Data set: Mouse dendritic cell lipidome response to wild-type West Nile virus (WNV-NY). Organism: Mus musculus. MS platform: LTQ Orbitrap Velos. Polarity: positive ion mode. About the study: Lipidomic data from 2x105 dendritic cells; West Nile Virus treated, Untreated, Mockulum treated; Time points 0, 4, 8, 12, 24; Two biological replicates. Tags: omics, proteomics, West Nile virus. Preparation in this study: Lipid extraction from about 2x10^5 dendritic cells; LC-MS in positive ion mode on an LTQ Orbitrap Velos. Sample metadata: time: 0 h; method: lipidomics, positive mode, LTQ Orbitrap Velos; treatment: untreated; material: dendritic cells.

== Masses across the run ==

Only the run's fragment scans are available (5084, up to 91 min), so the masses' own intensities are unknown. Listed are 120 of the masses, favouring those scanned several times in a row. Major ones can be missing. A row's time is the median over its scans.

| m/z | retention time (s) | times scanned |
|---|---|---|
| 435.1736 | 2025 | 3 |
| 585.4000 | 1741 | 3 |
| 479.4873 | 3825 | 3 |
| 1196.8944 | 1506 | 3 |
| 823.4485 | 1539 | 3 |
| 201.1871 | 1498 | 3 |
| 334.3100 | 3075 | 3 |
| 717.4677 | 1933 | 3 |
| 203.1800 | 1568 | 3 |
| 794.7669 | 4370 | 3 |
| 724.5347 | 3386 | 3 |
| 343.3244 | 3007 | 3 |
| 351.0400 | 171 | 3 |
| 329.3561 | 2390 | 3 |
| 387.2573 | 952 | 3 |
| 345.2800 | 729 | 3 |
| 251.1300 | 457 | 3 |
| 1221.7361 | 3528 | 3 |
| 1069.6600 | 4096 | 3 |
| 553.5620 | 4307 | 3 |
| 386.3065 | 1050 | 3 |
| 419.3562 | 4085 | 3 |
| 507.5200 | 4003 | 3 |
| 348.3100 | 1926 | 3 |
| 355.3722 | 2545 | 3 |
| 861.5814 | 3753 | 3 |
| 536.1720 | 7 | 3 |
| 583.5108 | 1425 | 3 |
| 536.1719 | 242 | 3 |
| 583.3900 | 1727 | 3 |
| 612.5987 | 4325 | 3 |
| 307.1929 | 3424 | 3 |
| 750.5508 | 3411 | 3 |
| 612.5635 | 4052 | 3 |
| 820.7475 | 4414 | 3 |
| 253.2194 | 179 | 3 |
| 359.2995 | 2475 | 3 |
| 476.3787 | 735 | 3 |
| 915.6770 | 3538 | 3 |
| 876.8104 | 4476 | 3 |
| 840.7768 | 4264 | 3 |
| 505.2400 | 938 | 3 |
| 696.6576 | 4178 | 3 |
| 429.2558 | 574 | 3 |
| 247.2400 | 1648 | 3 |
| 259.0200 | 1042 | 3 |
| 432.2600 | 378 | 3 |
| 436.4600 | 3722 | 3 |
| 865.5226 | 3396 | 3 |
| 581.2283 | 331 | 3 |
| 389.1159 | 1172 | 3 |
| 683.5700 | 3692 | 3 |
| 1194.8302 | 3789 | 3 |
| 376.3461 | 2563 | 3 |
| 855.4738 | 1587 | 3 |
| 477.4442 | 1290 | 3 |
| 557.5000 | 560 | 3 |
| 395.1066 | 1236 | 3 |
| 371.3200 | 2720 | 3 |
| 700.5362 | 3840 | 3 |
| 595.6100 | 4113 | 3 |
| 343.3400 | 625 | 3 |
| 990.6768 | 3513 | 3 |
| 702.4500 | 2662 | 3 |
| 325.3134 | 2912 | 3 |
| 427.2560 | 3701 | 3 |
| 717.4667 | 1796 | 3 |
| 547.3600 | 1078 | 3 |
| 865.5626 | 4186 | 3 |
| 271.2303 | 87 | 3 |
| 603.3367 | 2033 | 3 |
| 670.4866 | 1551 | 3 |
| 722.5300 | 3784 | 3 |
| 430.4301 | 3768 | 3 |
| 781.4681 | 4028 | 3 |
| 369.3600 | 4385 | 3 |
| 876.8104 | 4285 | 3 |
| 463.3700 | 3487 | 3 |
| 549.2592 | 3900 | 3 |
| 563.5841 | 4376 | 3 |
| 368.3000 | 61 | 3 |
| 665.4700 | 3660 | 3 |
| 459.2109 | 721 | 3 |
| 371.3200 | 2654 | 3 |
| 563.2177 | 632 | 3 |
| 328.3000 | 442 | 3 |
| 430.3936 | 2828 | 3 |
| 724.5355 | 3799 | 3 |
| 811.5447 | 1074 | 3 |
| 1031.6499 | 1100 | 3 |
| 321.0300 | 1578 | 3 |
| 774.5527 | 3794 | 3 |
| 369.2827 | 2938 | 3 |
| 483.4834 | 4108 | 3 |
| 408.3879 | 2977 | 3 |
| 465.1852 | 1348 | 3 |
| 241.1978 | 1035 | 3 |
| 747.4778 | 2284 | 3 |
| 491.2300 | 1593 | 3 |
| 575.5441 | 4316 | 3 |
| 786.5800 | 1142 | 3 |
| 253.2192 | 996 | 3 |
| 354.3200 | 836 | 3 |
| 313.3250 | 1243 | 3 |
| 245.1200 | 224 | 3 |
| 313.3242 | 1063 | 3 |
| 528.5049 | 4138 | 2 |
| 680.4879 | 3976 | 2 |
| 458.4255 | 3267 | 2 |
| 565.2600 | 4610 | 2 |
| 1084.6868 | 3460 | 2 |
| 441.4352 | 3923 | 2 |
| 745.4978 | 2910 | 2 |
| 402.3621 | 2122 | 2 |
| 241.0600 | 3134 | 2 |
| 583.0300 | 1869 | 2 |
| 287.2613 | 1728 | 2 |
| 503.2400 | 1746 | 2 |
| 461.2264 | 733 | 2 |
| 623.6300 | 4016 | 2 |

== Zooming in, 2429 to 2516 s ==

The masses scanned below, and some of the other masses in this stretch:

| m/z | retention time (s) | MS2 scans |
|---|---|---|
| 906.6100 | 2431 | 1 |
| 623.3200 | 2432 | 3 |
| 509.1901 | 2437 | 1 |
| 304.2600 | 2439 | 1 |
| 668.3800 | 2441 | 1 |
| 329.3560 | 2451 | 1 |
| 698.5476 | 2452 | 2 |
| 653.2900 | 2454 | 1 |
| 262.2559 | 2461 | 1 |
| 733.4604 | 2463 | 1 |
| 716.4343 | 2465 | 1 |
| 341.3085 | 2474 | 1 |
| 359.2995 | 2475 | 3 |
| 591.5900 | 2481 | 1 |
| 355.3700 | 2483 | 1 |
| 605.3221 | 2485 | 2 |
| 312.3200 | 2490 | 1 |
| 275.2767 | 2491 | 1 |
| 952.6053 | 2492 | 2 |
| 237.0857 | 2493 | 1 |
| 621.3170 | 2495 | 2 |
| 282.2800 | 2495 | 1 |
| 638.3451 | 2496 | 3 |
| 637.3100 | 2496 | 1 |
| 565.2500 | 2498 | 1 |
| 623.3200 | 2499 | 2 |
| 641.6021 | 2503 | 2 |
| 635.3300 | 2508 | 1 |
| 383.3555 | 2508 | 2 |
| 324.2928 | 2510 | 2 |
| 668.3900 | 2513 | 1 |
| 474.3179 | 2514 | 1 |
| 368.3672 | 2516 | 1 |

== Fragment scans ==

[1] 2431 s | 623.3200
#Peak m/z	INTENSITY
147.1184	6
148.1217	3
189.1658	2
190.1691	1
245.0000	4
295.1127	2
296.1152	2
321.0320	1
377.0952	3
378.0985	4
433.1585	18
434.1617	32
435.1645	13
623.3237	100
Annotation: Ion C33H51O7P2+, likely [M+H]+ of C33H50O7P2; structure open. What was isolated is the M+2 isotope of that ion. (p = 0.71)

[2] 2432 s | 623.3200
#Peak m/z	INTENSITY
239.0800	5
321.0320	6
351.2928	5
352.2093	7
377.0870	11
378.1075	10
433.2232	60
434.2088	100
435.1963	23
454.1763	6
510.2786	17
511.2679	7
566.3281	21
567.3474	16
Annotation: Best ion formula, uncertain: C33H51O7P2+. What was isolated is the M+2 isotope of that ion.

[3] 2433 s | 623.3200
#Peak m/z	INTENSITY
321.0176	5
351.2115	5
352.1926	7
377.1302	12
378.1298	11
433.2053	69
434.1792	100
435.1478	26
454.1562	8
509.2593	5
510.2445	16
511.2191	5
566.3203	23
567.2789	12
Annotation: Best ion formula, uncertain: C33H51O7P2+. What was isolated is the M+2 isotope of that ion. (p = 0.57)

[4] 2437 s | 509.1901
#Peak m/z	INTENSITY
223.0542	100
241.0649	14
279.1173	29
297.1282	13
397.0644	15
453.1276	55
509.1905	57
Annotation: Reads as metal adduct ion. (p = 0.66)

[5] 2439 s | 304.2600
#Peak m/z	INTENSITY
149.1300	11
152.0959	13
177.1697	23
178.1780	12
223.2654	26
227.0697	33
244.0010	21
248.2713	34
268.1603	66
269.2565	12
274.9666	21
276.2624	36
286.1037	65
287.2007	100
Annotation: Best ion formula, uncertain: C18H35NNaO+. Another ion of the same compound would help confirm this. Some main peaks are unassigned, so the spectrum may be mixed.

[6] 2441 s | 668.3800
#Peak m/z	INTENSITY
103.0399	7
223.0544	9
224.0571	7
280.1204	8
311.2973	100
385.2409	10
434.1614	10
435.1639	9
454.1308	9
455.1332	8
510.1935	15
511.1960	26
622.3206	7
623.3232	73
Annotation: Mass differences fit C2H7N to 623.3232. Fragments with one fitting formula: 103.0399 C4H7O3+. Ranked ion formulas (unconfirmed): C31H59NO12P+, score 0.24.

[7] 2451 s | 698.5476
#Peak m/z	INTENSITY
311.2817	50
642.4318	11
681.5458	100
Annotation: Reads as inorganic or metal-containing ion. (p = 0.80)

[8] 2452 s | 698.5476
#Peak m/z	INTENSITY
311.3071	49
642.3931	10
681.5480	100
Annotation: Reads as inorganic or metal-containing ion. This scan alone may not settle the call. (p = 0.78)

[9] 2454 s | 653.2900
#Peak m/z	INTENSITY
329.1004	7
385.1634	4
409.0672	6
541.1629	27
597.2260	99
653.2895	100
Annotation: Mass differences fit C4H8 to 597.2260. Ranked ion formulas (unconfirmed): C36H40F3N2O6+, score 0.30.

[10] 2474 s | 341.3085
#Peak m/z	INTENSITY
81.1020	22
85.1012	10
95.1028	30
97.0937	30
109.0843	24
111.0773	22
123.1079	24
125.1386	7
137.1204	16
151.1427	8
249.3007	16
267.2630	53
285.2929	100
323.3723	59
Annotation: Best ion formula, uncertain: C21H41O3+. This scan alone may not settle the call. Some main peaks are unassigned, so the spectrum may be mixed.

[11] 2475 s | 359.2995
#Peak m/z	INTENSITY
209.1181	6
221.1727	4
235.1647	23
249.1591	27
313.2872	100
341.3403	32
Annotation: Ion formula C24H39O2+; adduct and structure open. This scan alone may not settle the call.

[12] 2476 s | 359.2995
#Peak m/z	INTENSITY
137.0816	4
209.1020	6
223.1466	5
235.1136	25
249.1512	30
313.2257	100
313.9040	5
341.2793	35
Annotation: Ion formula C24H39O2+; adduct and structure open. This scan alone may not settle the call. Some main peaks are unassigned, so the spectrum may be mixed.

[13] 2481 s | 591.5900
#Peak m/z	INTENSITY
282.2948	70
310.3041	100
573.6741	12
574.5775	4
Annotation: Ranked ion formulas (unconfirmed): C38H75N2O2+, score 0.24.

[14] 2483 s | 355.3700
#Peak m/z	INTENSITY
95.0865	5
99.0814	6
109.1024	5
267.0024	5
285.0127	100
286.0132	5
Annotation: Reads as siloxane background ion. (p = 0.95)

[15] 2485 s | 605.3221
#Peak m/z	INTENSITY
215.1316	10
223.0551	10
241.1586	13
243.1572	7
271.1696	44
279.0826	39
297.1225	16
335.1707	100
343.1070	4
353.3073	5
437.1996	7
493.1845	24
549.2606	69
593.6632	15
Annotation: [M+H]+ of C33H50O6P2, probably Bis (2,4-di-tert-butylphenyl) pentaerythritol diphosphite, CC(C)(C)c1ccc(OP2OCC3(CO2)COP(Oc2ccc(C(C)(C)C)cc2C(C)(C)C)OC3)c(C(C)(C)C)c1. (p = 0.73). Likely class: Benzene and substituted derivatives. This scan alone may not settle the call.
Chance of each structure for C33H50O6P2 [M+H]+:
- Bis (2,4-di-tert-butylphenyl) pentaerythritol diphosphite, CC(C)(C)c1ccc(OP2OCC3(CO2)COP(Oc2ccc(C(C)(C)C)cc2C(C)(C)C)OC3)c(C(C)(C)C)c1 (0.73)
- something else (0.27)
Fragment ions:
- 549.2606 = C29H43O6P2+ loss of C4H8
- 353.3073 = C22H41O3+

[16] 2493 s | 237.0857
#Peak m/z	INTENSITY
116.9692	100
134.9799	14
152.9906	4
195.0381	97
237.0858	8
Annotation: Reads as calcium adduct ion (CaC8H21O3S+). (p = 0.93)

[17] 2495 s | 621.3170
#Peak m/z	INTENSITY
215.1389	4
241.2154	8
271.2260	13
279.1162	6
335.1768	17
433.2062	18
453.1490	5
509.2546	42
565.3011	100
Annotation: Ion formula C33H51O7P2+; adduct and structure open. This scan alone may not settle the call.

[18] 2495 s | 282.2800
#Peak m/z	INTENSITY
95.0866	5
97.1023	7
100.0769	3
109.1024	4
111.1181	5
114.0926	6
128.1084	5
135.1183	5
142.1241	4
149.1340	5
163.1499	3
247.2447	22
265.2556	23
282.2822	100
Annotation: A weak lead: FA 18:1 amide, C18H35NO, [M+H]+. (p = 0.53).
Fragment ions:
- 282.2822 = C18H36NO+ (precursor)
- 265.2556 = C18H33O+ loss of NH3
- 247.2447 = C18H31+ loss of H2O + NH3
- 149.1340 = C11H17+
- 142.1241 = C8H16NO+
- 135.1183 = C10H15+
- 128.1084 = C7H14NO+
- 114.0926 = C6H12NO+
- 111.1181 = C8H15+
- 109.1024 = C8H13+
- 100.0769 = C5H10NO+
- 97.1023 = C7H13+
- 95.0866 = C7H11+

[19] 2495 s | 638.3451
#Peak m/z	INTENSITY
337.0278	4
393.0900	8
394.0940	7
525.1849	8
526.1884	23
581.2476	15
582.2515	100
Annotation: Best ion formula, uncertain: C33H54NO7P2+. Another ion of the same compound would help confirm this. Some main peaks are unassigned, so the spectrum may be mixed.

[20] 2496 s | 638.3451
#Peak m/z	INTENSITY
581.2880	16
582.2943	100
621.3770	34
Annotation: Best ion formula, uncertain: C33H54NO7P2+. Another ion of the same compound would help confirm this.

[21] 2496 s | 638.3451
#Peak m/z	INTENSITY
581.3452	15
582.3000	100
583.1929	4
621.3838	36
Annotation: Best ion formula, uncertain: C33H54NO7P2+. Another ion of the same compound would help confirm this. Some main peaks are unassigned, so the spectrum may be mixed.

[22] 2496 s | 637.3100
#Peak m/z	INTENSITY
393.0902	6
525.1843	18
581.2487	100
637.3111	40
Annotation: Mass differences fit C4H8 to 581.2487. Ranked ion formulas (unconfirmed): C29H49O15+, score 0.40.

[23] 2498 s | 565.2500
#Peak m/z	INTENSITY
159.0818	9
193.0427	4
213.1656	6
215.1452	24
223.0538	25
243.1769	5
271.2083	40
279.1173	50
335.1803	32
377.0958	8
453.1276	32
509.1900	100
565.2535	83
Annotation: Best ion formula, uncertain: C29H43O7P2+. (p = 0.58).
Fragment ions:
- 565.2535 = C29H43O7P2+ (precursor)
- 509.1900 = C25H35O7P2+ loss of C4H8
- 453.1276 = C21H27O7P2+
- 377.0958 = C15H23O7P2+
- 271.2083 = C19H27O+
- 243.1769 = C17H23O+
- 215.1452 = C15H19O+
- 213.1656 = C16H21+
- 159.0818 = C11H11O+

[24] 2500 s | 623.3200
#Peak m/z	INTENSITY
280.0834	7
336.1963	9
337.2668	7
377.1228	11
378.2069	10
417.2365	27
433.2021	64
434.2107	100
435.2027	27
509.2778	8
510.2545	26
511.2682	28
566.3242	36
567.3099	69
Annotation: Best ion formula, uncertain: C33H51O7P2+. What was isolated is the M+2 isotope of that ion.

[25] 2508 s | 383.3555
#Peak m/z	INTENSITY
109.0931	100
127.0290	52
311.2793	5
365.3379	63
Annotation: Best ion formula, uncertain: C24H47O3+. This scan alone may not settle the call. Some main peaks are unassigned, so the spectrum may be mixed.

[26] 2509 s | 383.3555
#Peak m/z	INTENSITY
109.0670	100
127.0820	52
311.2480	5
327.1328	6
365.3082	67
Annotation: Best ion formula, uncertain: C24H47O3+. This scan alone may not settle the call. Some main peaks are unassigned, so the spectrum may be mixed.

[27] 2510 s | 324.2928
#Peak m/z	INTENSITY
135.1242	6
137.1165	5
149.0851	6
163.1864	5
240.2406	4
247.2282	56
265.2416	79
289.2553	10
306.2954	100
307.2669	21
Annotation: Ion formula C20H38NO2+; adduct and structure open. This scan alone may not settle the call.

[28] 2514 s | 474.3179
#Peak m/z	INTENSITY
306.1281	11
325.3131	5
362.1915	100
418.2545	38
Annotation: Best ion formula, uncertain: C28H45NO3P+. (p = 0.72). Likely class: Benzene and substituted derivatives.
Chance of each structure for C28H44NO3P [M+H]+:
- CC(C)(C)c1ccc(OP(N)(=O)Oc2ccc(C(C)(C)C)cc2C(C)(C)C)c(C(C)(C)C)c1 (in silico) (0.18)
- something else (0.82)
Fragment ions:
- 418.2545 = C24H37NO3P+ loss of C4H8
- 362.1915 = C20H29NO3P+
- 306.1281 = C16H21NO3P+

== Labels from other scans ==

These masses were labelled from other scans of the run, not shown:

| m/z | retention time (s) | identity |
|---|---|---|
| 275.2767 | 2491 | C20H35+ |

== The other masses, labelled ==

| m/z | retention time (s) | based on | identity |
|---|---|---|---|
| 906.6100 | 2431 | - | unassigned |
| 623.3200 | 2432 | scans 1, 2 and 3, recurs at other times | perhaps an isotope peak of C33H51O7P2+ (perhaps background, or a peak's tail) |
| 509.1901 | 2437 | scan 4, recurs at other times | probably a metal adduct ion (perhaps background, or a peak's tail) |
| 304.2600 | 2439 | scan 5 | tentatively C18H35NNaO+ (the spectrum may be mixed) |
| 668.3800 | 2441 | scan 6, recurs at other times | unassigned (perhaps background, or a peak's tail) |
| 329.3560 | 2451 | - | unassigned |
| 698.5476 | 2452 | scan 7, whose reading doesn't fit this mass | unassigned |
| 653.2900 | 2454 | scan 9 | unassigned |
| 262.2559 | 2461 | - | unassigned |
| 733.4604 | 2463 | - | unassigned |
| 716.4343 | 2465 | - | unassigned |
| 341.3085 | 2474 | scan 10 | tentatively C21H41O3+ (the spectrum may be mixed) |
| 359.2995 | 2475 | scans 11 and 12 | probably C24H39O2+ |
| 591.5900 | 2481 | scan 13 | unassigned |
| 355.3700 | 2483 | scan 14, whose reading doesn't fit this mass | unassigned |
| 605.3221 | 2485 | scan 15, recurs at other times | likely Bis (2,4-di-tert-butylphenyl) pentaerythritol diphosphite, C33H50O6P2 [M+H]+, usually a lab contaminant (perhaps background, or a peak's tail) |
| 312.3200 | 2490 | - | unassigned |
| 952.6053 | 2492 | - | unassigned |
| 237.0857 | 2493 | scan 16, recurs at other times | probably a calcium adduct ion (perhaps background, or a peak's tail) |
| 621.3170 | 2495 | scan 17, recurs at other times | probably C33H51O7P2+ (perhaps background, or a peak's tail) |
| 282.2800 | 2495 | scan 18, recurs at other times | tentatively FA 18:1 amide, C18H35NO [M+H]+, usually a lab contaminant (perhaps background, or a peak's tail) |
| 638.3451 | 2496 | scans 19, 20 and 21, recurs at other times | tentatively C33H54NO7P2+ (the spectrum may be mixed) (perhaps background, or a peak's tail) |
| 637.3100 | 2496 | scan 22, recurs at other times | unassigned (perhaps background, or a peak's tail) |
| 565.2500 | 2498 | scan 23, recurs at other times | tentatively C29H43O7P2+ (perhaps background, or a peak's tail) |
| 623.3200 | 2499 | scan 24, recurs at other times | perhaps an isotope peak of C33H51O7P2+ (perhaps background, or a peak's tail) |
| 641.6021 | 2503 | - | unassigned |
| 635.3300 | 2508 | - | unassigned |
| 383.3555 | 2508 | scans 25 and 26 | tentatively C24H47O3+ (the spectrum may be mixed) |
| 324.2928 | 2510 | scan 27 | probably C20H38NO2+ |
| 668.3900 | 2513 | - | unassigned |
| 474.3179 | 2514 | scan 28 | tentatively C28H45NO3P+ |
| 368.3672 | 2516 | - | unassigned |